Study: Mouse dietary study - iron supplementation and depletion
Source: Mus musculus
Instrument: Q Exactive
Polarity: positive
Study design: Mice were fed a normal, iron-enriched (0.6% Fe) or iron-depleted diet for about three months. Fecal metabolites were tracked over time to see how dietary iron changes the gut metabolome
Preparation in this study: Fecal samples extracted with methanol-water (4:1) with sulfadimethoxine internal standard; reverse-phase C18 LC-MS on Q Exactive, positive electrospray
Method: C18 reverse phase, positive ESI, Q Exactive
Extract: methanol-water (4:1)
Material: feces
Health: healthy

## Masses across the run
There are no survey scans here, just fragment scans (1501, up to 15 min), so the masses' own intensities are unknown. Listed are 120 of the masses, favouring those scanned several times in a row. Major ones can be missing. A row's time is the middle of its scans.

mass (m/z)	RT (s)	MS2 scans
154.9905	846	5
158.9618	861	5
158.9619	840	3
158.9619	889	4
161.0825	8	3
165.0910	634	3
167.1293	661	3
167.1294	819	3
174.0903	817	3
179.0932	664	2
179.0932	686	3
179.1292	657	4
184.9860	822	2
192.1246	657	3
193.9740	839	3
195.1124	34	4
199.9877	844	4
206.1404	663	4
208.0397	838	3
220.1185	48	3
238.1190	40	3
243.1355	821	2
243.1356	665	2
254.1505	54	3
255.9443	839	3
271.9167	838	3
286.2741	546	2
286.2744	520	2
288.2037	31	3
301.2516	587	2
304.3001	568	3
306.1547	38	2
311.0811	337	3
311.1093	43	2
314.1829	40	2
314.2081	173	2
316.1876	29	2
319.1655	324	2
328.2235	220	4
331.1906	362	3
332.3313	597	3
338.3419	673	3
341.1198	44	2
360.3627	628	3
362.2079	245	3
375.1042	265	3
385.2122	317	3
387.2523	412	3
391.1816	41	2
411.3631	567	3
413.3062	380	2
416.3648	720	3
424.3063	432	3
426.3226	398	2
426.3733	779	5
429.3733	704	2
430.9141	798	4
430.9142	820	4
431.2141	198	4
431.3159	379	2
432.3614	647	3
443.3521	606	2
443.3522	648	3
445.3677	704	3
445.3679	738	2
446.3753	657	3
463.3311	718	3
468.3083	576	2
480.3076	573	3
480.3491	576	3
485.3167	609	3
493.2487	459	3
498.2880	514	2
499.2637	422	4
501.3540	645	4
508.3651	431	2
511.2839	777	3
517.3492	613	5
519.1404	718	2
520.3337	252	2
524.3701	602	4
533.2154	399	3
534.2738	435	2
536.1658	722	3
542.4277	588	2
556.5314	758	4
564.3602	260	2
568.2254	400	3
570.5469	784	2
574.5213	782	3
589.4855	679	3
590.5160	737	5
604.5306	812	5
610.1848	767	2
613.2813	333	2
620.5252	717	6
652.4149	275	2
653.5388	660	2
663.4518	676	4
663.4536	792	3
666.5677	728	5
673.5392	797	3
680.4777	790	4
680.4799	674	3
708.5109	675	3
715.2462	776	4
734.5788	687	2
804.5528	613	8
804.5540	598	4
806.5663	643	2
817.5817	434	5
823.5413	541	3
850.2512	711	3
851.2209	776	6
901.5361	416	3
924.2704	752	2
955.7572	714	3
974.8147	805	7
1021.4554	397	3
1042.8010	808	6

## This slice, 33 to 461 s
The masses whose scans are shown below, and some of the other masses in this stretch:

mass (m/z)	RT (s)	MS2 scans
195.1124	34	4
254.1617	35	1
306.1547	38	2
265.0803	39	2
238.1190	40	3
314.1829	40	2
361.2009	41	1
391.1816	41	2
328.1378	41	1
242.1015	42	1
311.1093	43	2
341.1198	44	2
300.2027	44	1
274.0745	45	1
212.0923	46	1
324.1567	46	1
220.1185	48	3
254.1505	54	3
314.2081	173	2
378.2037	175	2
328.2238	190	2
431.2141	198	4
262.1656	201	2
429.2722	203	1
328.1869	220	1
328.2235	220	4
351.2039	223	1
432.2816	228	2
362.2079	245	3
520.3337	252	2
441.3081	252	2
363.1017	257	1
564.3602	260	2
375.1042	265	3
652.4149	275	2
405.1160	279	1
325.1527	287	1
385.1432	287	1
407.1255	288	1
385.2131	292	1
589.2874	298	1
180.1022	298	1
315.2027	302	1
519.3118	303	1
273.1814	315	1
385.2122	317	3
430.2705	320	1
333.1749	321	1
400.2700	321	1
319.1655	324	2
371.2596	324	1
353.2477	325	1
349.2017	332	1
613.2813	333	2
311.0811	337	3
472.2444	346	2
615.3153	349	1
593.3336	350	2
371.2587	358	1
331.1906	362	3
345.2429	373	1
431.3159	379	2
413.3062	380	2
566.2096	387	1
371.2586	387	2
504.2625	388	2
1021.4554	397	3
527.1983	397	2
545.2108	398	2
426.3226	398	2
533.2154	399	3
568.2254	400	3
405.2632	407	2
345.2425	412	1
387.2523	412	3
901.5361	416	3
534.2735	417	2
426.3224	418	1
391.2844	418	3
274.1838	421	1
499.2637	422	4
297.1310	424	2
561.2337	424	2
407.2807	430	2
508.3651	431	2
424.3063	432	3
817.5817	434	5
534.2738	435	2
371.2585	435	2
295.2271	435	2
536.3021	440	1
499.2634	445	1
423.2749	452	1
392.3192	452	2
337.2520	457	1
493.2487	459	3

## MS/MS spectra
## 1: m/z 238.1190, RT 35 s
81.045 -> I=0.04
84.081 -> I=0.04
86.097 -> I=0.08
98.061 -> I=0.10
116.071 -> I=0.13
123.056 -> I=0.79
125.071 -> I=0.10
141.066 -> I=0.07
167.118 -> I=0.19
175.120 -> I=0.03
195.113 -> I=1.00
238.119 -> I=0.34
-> C11H16N3O3+; most likely C11H15N3O3 as [M+H]+. No structure assigned.
Fragment ions: 81.045: C4H5N2+; 86.097: C5H12N+; 98.061: C5H8NO+; 116.071: C5H10NO2+; 123.056: C6H7N2O+; 125.071: C6H9N2O+; 141.066: C6H9N2O2+; 167.118: C9H15N2O+; 195.113: C10H15N2O2+; 238.119: precursor
Candidates for C11H15N3O3 [M+H]+, with the chance of each: O=C(O)C1CCCN1C(=O)CCc1c[nH]cn1 (in silico): 0.20; other: 0.80

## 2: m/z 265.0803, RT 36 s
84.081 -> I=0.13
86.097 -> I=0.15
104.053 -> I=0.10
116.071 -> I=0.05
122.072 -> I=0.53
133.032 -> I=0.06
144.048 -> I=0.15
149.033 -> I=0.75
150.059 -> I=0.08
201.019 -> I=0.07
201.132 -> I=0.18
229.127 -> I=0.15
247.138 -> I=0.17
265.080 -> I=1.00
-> Tentatively Thymidine, Cc1cn(C2CC(O)C(CO)O2)c(=O)[nH]c1=O or a related isomer (C10H14N2O5, [M+Na]+).

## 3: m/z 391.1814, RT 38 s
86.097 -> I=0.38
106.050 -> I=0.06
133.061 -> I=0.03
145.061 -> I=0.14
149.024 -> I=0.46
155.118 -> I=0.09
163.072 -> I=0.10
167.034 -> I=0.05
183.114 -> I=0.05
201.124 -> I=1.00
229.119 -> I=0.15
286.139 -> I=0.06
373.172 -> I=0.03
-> C15H27N4O8+; most likely C15H26N4O8 as [M+H]+. No structure assigned.
Fragment ions: 86.097: C5H12N+; 106.050: C3H8NO3+; 145.061: C5H9N2O3+; 149.024: C8H5O3+; 155.118: C8H15N2O+; 163.072: C5H11N2O4+; 167.034: C8H7O4+; 183.114: C9H15N2O2+; 201.124: C9H17N2O3+; 229.119: C10H17N2O4+; 286.139: C12H20N3O5+
Candidates for C15H26N4O8 [M+H]+, with the chance of each: CCC(C)C(NC(=O)C(N)CC(=O)O)C(=O)NCC(=O)NC(CO)C(=O)O (in silico): 0.07; CC(C)CC(NC(=O)C(N)CC(=O)O)C(=O)NCC(=O)NC(CO)C(=O)O (in silico): 0.03; other: 0.90

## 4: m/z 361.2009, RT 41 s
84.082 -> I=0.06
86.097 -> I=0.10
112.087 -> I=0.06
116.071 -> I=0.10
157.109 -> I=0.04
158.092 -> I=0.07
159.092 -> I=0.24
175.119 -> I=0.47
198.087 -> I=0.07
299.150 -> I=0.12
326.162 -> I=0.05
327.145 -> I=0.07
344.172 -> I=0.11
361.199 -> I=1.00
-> C17H25N6O3+; most likely C17H24N6O3 as [M+H]+. No structure assigned. Likely class: Carboxylic acids and derivatives.
Fragment ions: 84.082: C5H10N+; 86.097: C5H12N+; 112.087: C5H10N3+; 116.071: C5H10NO2+; 157.109: C6H13N4O+; 158.092: C6H12N3O2+; 159.092: C10H11N2+; 175.119: C6H15N4O2+; 198.087: C8H12N3O3+; 299.150: C16H19N4O2+; 326.162: C17H20N5O2+; 344.172: C17H22N5O3+; 361.199: precursor
Candidates for C17H24N6O3 [M+H]+, with the chance of each: N=C(N)NCCCC(N)C(=O)NC(Cc1c[nH]c2ccccc12)C(=O)O: 0.23; tryptophylarginine, NC(N)=NCCCC(NC(=O)C(N)Cc1c[nH]c2ccccc12)C(=O)O: 0.16; NC(N)=NCCCC(N)C(=O)OC(=O)C(N)Cc1c[nH]c2ccccc12: 0.09; other: 0.52

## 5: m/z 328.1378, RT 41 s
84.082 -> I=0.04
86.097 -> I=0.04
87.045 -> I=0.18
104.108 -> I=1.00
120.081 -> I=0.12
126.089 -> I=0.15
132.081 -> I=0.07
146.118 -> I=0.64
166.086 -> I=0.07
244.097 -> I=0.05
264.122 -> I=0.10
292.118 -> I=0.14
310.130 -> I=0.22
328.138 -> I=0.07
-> Ion formula probably C13H23NNaO7+. This ion alone may not settle the call.
Fragment ions: 84.082: C5H10N+; 86.097: C5H12N+; 87.045: C4H7O2+; 104.108: C5H14NO+; 120.081: C8H10N+; 126.089: C5H13NNaO+; 132.081: C9H10N+; 146.118: C7H16NO2+; 166.086: C9H12NO2+; 264.122: C12H19NNaO4+; 328.138: precursor

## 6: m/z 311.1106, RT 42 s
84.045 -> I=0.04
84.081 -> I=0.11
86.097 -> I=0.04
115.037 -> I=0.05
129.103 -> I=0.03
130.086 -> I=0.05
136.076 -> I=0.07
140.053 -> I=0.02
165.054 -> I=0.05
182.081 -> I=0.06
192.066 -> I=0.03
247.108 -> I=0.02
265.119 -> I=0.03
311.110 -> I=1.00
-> By mass alone: 136.076 C8H10NO+, 129.103 C6H13N2O+, 86.097 C5H12N+, 84.081 C5H10N+, 84.045 C4H6NO+. Often a marker: 136.076 (tyrosine immonium), 86.097 (leucine or isoleucine immonium), 84.081 (lysine or pipecolate immonium); isomers are possible. Candidate ion formulas, none certain: C11H15N6O5+, score 0.12.

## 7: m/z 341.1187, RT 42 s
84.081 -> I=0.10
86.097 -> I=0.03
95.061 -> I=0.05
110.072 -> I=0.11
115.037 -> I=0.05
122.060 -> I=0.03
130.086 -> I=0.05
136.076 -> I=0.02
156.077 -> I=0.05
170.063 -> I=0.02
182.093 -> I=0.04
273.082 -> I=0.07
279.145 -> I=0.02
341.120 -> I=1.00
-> By mass alone: 156.077 C6H10N3O2+, 130.086 C6H12NO2+, 110.072 C5H8N3+, 95.061 C5H7N2+, 86.097 C5H12N+, 84.081 C5H10N+. Often a marker: 110.072 (histidine immonium), 86.097 (leucine or isoleucine immonium), 84.081 (lysine or pipecolate immonium); isomers are possible.

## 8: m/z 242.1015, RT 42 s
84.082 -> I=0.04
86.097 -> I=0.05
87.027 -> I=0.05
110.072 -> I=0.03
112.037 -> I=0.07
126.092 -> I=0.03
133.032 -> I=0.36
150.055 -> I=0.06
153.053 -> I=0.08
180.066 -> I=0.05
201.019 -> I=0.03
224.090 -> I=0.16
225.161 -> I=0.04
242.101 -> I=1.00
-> Ion formula probably C9H17NNaO5+.

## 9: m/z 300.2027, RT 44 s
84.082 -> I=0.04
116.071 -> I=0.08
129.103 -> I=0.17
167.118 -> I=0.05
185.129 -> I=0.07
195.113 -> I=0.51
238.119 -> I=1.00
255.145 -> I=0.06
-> Ion formula probably C12H30NO7+. The call may need more than this one scan. Some main peaks are unassigned, so the spectrum may be mixed.

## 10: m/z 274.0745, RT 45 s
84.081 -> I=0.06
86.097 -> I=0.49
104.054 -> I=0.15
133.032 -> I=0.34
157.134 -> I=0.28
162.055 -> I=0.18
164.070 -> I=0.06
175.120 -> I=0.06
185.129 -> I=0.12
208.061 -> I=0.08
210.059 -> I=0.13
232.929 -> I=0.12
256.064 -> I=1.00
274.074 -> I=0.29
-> C11H16NO5S+; most likely C11H15NO5S as [M+H]+. No structure assigned. Likely class: Carboxylic acids and derivatives.
Fragment ions: 84.081: C5H10N+; 86.097: C5H12N+; 104.054: C4H10NS+; 133.032: C5H9O2S+; 162.055: C9H8NO2+; 164.070: C9H10NO2+; 208.061: C10H10NO4+; 210.059: C10H12NO2S+; 256.064: C11H14NO4S+; 274.074: precursor
Candidates for C11H15NO5S [M+H]+, with the chance of each: CSCCC(NC(=O)c1ccc(CO)o1)C(=O)O (in silico): 0.16; other: 0.84

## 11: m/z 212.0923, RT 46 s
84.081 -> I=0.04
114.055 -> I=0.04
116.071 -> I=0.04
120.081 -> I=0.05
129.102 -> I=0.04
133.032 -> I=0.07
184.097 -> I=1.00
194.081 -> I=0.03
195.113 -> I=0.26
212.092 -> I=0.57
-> Ion formula probably C10H14NO4+. The call may need more than this one scan.
Fragment ions: 114.055: C5H8NO2+; 120.081: C8H10N+; 184.097: C9H14NO3+; 212.092: precursor

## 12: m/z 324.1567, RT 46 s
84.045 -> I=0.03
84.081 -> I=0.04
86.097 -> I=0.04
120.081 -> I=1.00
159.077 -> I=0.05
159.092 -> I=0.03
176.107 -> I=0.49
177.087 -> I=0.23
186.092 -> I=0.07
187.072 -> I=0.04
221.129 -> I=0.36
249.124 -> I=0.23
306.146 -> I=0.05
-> Tentatively Phe-Thr-Gly, CC(O)C(NC(=O)C(N)Cc1ccccc1)C(=O)NCC(=O)O or a related isomer (C15H21N3O5, [M+H]+).
Fragment ions: 120.081: C8H10N+; 159.077: C6H11N2O3+; 176.107: C11H14NO+; 177.087: C6H13N2O4+; 186.092: C12H12NO+; 187.072: C7H11N2O4+; 221.129: C12H17N2O2+; 249.124: C13H17N2O3+; 306.146: C15H20N3O4+

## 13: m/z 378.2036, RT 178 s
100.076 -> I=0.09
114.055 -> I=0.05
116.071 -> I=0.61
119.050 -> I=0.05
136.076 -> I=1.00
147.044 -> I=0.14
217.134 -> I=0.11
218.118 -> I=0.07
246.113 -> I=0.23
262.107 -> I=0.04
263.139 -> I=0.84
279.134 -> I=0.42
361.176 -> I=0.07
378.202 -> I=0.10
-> Tentatively Val-Tyr-Pro, CC(C)C(N)C(=O)NC(Cc1ccc(O)cc1)C(=O)N1CCCC1C(=O)O or a related isomer (C19H27N3O5, [M+H]+). Likely class: Carboxylic acids and derivatives.
Fragment ions: 100.076: C5H10NO+; 114.055: C5H8NO2+; 116.071: C5H10NO2+; 119.050: C8H7O+; 136.076: C8H10NO+; 147.044: C9H7O2+; 217.134: C13H17N2O+; 218.118: C13H16NO2+; 246.113: C14H16NO3+; 262.107: C14H16NO4+; 263.139: C14H19N2O3+; 279.134: C14H19N2O4+; 361.176: C19H25N2O5+; 378.202: precursor
Candidates for C19H27N3O5 [M+H]+, with the chance of each: Val-Tyr-Pro, CC(C)C(N)C(=O)NC(Cc1ccc(O)cc1)C(=O)N1CCCC1C(=O)O: 0.13; NCCCCC(=O)NC(Cc1ccc(O)cc1)C(=O)N1CCCC1C(=O)O (in silico): 0.11; Tyr-Val-Pro, CC(C)C(NC(=O)C(N)Cc1ccc(O)cc1)C(=O)N1CCCC1C(=O)O: 0.07; other: 0.69

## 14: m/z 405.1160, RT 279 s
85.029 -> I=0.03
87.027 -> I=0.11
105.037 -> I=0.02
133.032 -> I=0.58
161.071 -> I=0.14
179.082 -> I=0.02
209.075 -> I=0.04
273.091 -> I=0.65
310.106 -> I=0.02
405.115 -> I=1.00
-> Ion formula probably C18H22NaO9+. This ion alone may not settle the call.

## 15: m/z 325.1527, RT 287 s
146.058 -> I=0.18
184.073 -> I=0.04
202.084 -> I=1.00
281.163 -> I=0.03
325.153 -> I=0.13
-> C17H22N2NaO3+; most likely C17H22N2O3 as [M+Na]+. No structure assigned.
Fragment ions: 146.058: C7H9NNaO+; 202.084: C10H13NNaO2+; 325.153: precursor

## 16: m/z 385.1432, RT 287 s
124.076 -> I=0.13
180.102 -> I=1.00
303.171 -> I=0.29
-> Candidate ion formulas, none certain: C17H25N2O6S+, score 0.73. The first would be C17H24N2O6S as [M+H]+. Under C17H25N2O6S+: assigned product ions: 303.171 C17H23N2O3+, 180.102 C10H14NO2+, 124.076 C7H10NO+.

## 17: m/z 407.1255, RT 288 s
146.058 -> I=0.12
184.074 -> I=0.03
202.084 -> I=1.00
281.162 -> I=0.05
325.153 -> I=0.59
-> Candidate ion formulas, none certain: C17H24N2NaO6S+, score 0.30.

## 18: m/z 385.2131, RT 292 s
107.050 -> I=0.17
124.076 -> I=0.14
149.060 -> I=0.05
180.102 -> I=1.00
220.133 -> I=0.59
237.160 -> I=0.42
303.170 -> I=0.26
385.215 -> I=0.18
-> Ion formula probably C22H29N2O4+. A better scan would help confirm this.
Fragment ions: 107.050: C7H7O+; 124.076: C7H10NO+; 149.060: C9H9O2+; 180.102: C10H14NO2+; 220.133: C13H18NO2+; 237.160: C13H21N2O2+; 303.170: C17H23N2O3+; 385.215: precursor

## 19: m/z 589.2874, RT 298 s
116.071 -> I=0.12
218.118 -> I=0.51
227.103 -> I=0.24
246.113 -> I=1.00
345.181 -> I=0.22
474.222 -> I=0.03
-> Ion formula probably C29H41N4O9+.
Fragment ions: 116.071: C5H10NO2+; 218.118: C13H16NO2+; 227.103: C10H15N2O4+; 246.113: C14H16NO3+; 345.181: C19H25N2O4+

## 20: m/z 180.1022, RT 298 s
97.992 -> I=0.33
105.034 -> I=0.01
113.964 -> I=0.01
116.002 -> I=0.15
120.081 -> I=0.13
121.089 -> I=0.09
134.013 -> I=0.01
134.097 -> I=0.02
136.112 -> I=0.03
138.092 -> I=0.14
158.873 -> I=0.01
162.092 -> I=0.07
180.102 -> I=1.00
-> Ion formula probably C10H14NO2+.

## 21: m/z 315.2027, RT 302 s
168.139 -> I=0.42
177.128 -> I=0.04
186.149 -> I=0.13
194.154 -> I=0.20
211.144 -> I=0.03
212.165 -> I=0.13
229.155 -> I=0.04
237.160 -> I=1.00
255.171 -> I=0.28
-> Candidate ion formulas, none certain: C14H27N4O4+, score 0.76. The first would be C14H26N4O4 as [M+H]+. Under C14H27N4O4+: peaks explained: 255.171 C13H23N2O3+, 237.160 C13H21N2O2+, 229.155 C11H21N2O3+, 212.165 C12H22NO2+, 194.154 C12H20NO+, 186.149 C10H20NO2+, 177.128 C12H17O+, 168.139 C10H18NO+.

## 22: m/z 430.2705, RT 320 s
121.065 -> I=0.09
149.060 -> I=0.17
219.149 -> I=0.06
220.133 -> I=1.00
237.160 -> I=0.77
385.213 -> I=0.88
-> Neutral losses: C2H7N to 385.213. Candidate ion formulas, none certain: C24H36N3O4+, score 0.68. The first would be C24H35N3O4 as [M+H]+. Under C24H36N3O4+: fragment formulas: 385.213 C22H29N2O4+, 237.160 C13H21N2O2+, 220.133 C13H18NO2+, 219.149 C13H19N2O+, 149.060 C9H9O2+, 121.065 C8H9O+.

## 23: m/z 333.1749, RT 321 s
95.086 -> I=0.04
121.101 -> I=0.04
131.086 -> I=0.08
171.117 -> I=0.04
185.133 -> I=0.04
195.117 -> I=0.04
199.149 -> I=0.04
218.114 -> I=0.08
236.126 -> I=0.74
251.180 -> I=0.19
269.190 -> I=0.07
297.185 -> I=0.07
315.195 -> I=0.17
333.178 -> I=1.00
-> By mass alone: 131.086 C10H11+, 121.101 C9H13+.

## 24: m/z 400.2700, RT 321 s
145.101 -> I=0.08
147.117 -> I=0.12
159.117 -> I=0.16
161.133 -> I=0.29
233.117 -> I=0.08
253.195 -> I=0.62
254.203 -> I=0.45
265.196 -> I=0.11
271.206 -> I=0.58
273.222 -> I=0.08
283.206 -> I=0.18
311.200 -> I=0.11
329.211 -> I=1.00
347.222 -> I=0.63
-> Tentatively CC12CCC(O)CC1CCC1C2C(O)CC2(C)C1CCC2(O)C(O)C(=O)O or a related isomer (C21H34O6, [M+NH4]+).
Fragment ions: 145.101: C11H13+; 147.117: C11H15+; 159.117: C12H15+; 161.133: C12H17+; 253.195: C19H25+; 254.203: C19H26+•; 265.196: C20H25+; 271.206: C19H27O+; 273.222: C19H29O+; 283.206: C20H27O+; 311.200: C21H27O2+; 329.211: C21H29O3+; 347.222: C21H31O4+
Candidates for C21H34O6 [M+NH4]+, with the chance of each: CC12CCC(O)CC1CCC1C2C(O)CC2(C)C1CCC2(O)C(O)C(=O)O: 0.37; other: 0.63

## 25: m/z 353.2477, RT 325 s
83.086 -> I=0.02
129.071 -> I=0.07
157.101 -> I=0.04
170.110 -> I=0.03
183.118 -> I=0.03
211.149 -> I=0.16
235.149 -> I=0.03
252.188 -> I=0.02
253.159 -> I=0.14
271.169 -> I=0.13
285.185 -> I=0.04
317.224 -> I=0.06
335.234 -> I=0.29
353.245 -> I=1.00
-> Neutral losses: C5H8 to 285.185. By mass alone: 157.101 C12H13+, 129.071 C10H9+, 83.086 C6H11+.

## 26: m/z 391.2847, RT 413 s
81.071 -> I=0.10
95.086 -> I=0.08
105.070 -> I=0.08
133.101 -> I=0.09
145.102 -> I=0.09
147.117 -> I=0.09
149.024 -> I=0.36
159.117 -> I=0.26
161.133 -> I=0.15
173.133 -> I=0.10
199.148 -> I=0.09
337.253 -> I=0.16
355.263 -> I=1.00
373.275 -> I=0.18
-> Likely 12-Ketolithocholic acid, CC(CCC(=O)O)C1CCC2C3CCC4CC(O)CCC4(C)C3CC(=O)C12C or a close isomer (C24H38O4, [M+H]+). Likely class: Steroids and steroid derivatives.
Fragment ions: 81.071: C6H9+; 95.086: C7H11+; 105.070: C8H9+; 133.101: C10H13+; 145.102: C11H13+; 147.117: C11H15+; 149.024: C8H5O3+; 159.117: C12H15+; 161.133: C12H17+; 173.133: C13H17+; 199.148: C15H19+; 337.253: C24H33O+; 355.263: C24H35O2+; 373.275: C24H37O3+
Candidates for C24H38O4 [M+H]+, with the chance of each: 12-Ketolithocholic acid, CC(CCC(=O)O)C1CCC2C3CCC4CC(O)CCC4(C)C3CC(=O)C12C: 0.28; 3beta-Hydroxy-11-oxo-5beta-cholan-24-oic Acid, CC(CCC(=O)O)C1CCC2C3CCC4CC(O)CCC4(C)C3C(=O)CC12C: 0.12; 3alpha,7beta-Dihydroxy-5beta-chol-22-en-24-oic Acid, CC(C=CC(=O)O)C1CCC2C3C(O)CC4CC(O)CCC4(C)C3CCC12C: 0.06; 7beta-Hydroxy-12-oxo-5beta-cholan-24-oic Acid, CC(CCC(=O)O)C1CCC2C3C(O)CC4CCCCC4(C)C3CC(=O)C12C: 0.05; other: 0.49

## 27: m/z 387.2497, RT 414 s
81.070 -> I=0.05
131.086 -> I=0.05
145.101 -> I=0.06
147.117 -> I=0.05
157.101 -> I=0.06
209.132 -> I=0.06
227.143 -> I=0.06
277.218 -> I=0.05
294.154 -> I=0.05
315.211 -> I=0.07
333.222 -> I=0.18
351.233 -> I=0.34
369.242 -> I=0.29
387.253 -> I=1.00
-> By mass alone: 157.101 C12H13+, 147.117 C11H15+, 145.101 C11H13+, 131.086 C10H11+, 81.070 C6H9+.

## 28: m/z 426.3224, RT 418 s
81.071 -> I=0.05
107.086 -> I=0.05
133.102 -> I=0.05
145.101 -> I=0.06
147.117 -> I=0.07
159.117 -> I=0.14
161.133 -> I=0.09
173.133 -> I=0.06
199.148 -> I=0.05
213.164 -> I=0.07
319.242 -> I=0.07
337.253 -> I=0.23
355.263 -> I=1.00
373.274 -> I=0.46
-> [M+NH4]+ of C24H40O5, probably Muricholic acid, CC(CCC(=O)O)C1CCC2C3C(O)C(O)C4CC(O)CCC4(C)C3CCC12C. Likely class: Steroids and steroid derivatives.
Fragment ions: 81.071: C6H9+; 107.086: C8H11+; 133.102: C10H13+; 145.101: C11H13+; 147.117: C11H15+; 159.117: C12H15+; 161.133: C12H17+; 173.133: C13H17+; 199.148: C15H19+; 213.164: C16H21+; 337.253: C24H33O+; 355.263: C24H35O2+; 373.274: C24H37O3+
Candidates for C24H40O5 [M+NH4]+, with the chance of each: Muricholic acid, CC(CCC(=O)O)C1CCC2C3C(O)C(O)C4CC(O)CCC4(C)C3CCC12C: 0.73; CC(CCC(=O)O)C1CCC2C3C(O)CC4CC(O)CCC4(C)C3C(O)CC12C: 0.05; other: 0.22

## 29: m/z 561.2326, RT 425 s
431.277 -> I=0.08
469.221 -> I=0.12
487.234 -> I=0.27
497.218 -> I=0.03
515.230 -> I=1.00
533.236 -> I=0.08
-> Neutral losses: CH2O2 to 515.230, C2H2O3 to 487.234. Candidate ion formulas, none certain: C28H34N4NaO7+, score 0.27; C23H38N4O10P+, score 0.21.

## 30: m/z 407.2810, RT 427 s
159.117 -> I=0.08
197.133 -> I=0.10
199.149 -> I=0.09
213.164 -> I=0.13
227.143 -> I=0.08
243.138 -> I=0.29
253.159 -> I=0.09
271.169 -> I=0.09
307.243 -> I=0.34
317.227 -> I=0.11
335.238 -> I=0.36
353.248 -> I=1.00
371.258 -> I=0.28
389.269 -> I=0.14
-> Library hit: 3-alpha-7-beta-12-keto; C24H38O5; [M+H]+; CC(CCC(=O)O)C1CCC2C3C(O)CC4CC(O)CCC4(C)C3CC(=O)C12C. Belongs to Lipids and lipid-like molecules / Steroids and steroid derivatives.
Fragment ions: 159.117: C12H15+; 197.133: C15H17+; 199.149: C15H19+; 213.164: C16H21+; 307.243: C23H31+; 317.227: C24H29+; 335.238: C24H31O+; 353.248: C24H33O2+; 371.258: C24H35O3+; 389.269: C24H37O4+

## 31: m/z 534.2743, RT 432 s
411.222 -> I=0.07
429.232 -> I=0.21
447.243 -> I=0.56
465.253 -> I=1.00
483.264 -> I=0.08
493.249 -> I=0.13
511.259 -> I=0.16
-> Candidate ion formulas, none certain: C25H44NO9S+, score 0.58. Under C25H44NO9S+: fragments: 493.249 C23H41O9S+, 465.253 C22H41O8S+, 447.243 C22H39O7S+, 429.232 C22H37O6S+, 411.222 C22H35O5S+.

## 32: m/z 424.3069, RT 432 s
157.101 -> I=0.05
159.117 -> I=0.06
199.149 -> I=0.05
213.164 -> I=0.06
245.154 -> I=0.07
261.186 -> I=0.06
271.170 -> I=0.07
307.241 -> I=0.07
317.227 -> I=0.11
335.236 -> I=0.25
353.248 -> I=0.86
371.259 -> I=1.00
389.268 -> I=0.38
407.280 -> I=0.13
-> Comes out with scan 30, and the two masses fit one molecule, C24H38O5, as [M+H]+ there and [M+NH4]+ here. Going by this scan only: Likely CC(CCC(=O)O)C1CCC2C3C(=O)C(O)C4CC(O)CCC4(C)C3CCC12C or a close isomer (C24H38O5, [M+NH4]+). Likely class: Steroids and steroid derivatives.
Fragment ions: 157.101: C12H13+; 159.117: C12H15+; 199.149: C15H19+; 213.164: C16H21+; 261.186: C17H25O2+; 335.236: C24H31O+; 353.248: C24H33O2+; 371.259: C24H35O3+; 389.268: C24H37O4+; 407.280: C24H39O5+
Candidates for C24H38O5 [M+NH4]+, with the chance of each: CC(CCC(=O)O)C1CCC2C3C(=O)C(O)C4CC(O)CCC4(C)C3CCC12C: 0.14; other: 0.86

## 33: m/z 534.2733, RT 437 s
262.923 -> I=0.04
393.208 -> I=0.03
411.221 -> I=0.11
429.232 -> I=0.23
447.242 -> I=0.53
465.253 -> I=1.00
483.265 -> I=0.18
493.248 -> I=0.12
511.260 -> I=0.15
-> Candidate ion formulas, none certain: C27H41N3O6P+, score 0.09.

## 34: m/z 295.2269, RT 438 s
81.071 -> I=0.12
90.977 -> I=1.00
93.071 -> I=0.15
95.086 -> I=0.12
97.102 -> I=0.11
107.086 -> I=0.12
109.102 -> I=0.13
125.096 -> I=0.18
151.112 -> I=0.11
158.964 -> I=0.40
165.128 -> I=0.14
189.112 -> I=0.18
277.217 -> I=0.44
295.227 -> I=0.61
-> C18H31O3+; most likely C18H30O3 as [M+H]+. No structure assigned.
Fragment ions: 81.071: C6H9+; 93.071: C7H9+; 95.086: C7H11+; 97.102: C7H13+; 107.086: C8H11+; 109.102: C8H13+; 125.096: C8H13O+; 151.112: C10H15O+; 165.128: C11H17O+; 277.217: C18H29O2+; 295.227: precursor

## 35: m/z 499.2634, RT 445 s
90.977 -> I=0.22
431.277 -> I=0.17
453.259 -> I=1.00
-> Neutral losses: CH2O2 to 453.259. Candidate ion formulas, none certain: C24H39N2O9+, score 0.19.

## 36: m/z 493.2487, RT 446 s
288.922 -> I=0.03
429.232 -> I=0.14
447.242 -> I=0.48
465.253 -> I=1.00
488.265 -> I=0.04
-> Neutral losses: CO to 465.253, CH2O2 + H2O to 429.232.

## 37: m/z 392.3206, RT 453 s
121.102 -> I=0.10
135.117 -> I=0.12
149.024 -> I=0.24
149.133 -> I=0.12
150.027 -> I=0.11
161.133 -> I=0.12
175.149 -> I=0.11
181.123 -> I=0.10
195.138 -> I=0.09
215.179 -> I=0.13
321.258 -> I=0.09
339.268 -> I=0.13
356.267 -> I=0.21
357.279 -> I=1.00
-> By mass alone: 161.133 C12H17+, 149.133 C11H17+, 135.117 C10H15+, 121.102 C9H13+.

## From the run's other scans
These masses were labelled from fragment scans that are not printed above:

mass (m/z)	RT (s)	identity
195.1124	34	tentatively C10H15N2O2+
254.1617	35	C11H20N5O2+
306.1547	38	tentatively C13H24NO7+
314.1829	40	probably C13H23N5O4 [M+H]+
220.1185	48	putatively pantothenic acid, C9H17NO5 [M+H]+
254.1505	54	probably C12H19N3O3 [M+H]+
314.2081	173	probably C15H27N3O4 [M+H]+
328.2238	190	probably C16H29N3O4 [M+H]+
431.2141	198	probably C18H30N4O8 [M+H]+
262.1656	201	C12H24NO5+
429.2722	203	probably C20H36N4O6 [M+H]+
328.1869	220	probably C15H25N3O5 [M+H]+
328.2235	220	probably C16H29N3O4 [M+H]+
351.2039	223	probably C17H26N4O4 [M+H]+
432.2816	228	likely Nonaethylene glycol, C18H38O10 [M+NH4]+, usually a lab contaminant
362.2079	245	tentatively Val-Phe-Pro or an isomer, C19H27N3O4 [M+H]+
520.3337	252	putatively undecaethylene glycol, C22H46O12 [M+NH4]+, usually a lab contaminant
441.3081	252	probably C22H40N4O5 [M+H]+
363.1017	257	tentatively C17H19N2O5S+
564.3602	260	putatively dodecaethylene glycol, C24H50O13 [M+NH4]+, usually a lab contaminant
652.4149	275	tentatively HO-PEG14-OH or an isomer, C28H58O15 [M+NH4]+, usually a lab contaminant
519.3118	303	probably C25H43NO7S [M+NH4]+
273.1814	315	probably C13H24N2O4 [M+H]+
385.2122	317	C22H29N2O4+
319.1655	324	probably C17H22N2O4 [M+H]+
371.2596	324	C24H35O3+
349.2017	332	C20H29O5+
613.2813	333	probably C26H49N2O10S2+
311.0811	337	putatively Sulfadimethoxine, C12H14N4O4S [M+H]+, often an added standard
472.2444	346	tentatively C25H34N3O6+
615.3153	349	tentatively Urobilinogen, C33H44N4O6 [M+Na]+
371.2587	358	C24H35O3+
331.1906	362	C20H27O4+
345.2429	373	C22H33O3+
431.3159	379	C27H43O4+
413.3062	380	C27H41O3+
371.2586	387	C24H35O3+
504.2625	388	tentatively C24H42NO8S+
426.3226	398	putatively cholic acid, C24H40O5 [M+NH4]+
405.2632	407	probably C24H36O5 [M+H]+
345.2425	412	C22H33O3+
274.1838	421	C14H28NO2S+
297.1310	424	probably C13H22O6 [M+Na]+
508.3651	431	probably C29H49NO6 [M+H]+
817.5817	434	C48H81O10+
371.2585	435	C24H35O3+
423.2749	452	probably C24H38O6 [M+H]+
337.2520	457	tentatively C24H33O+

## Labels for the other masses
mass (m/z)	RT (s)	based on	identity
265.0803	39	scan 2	tentatively Thymidine or an isomer, C10H14N2O5 [M+Na]+
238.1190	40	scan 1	probably C11H15N3O3 [M+H]+
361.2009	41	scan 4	probably C17H24N6O3 [M+H]+
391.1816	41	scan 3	probably C15H26N4O8 [M+H]+
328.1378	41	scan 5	tentatively C13H23NNaO7+
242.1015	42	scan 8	tentatively C9H17NNaO5+
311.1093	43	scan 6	unknown
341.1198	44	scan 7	unknown
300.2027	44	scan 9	tentatively C12H30NO7+ (the spectrum may be mixed)
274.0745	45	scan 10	probably C11H15NO5S [M+H]+
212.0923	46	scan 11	tentatively C10H14NO4+
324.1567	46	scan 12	tentatively Phe-Thr-Gly or an isomer, C15H21N3O5 [M+H]+
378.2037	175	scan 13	tentatively Val-Tyr-Pro or an isomer, C19H27N3O5 [M+H]+
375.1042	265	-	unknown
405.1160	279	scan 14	tentatively C18H22NaO9+
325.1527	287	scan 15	probably C17H22N2O3 [M+Na]+
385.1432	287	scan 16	unknown
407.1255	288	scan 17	unknown
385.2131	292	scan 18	tentatively C22H29N2O4+
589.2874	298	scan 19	tentatively C29H41N4O9+
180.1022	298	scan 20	tentatively C10H14NO2+
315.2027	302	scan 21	unknown
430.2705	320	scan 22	unknown
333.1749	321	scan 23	unknown
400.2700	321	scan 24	tentatively CC12CCC(O)CC1CCC1C2C(O)CC2(C)C1CCC2(O)C(O)C(=O)O or an isomer, C21H34O6 [M+NH4]+
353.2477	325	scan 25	unknown
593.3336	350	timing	probably [M+H]+ of the molecule that gives 615.3153 (tentatively Urobilinogen)
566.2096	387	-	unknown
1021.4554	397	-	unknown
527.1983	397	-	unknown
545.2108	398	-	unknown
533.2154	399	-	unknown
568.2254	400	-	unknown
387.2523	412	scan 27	unknown
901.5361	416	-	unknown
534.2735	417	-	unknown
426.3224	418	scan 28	likely Muricholic acid, C24H40O5 [M+NH4]+
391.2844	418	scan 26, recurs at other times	likely 12-Ketolithocholic acid or an isomer, C24H38O4 [M+H]+ (perhaps background, or a peak's tail)
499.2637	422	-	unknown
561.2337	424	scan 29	unknown
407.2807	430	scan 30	putatively 3-alpha-7-beta-12-keto, C24H38O5 [M+H]+
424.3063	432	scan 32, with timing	likely CC(CCC(=O)O)C1CCC2C3C(=O)C(O)C4CC(O)CCC4(C)C3CCC12C or an isomer, C24H38O5 [M+NH4]+, though it may just be [M+NH4]+ of the molecule that gives 407.2807 (putatively 3-alpha-7-beta-12-keto)
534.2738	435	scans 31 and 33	unknown
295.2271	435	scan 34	probably C18H30O3 [M+H]+
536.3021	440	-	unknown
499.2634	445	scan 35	unknown
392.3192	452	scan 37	unknown
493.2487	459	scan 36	unknown

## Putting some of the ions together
- At 349 s, 2 masses probably come from one molecule, tentatively Urobilinogen (C33H44N4O6): 615.3153 [M+Na]+ and 593.3336 [M+H]+.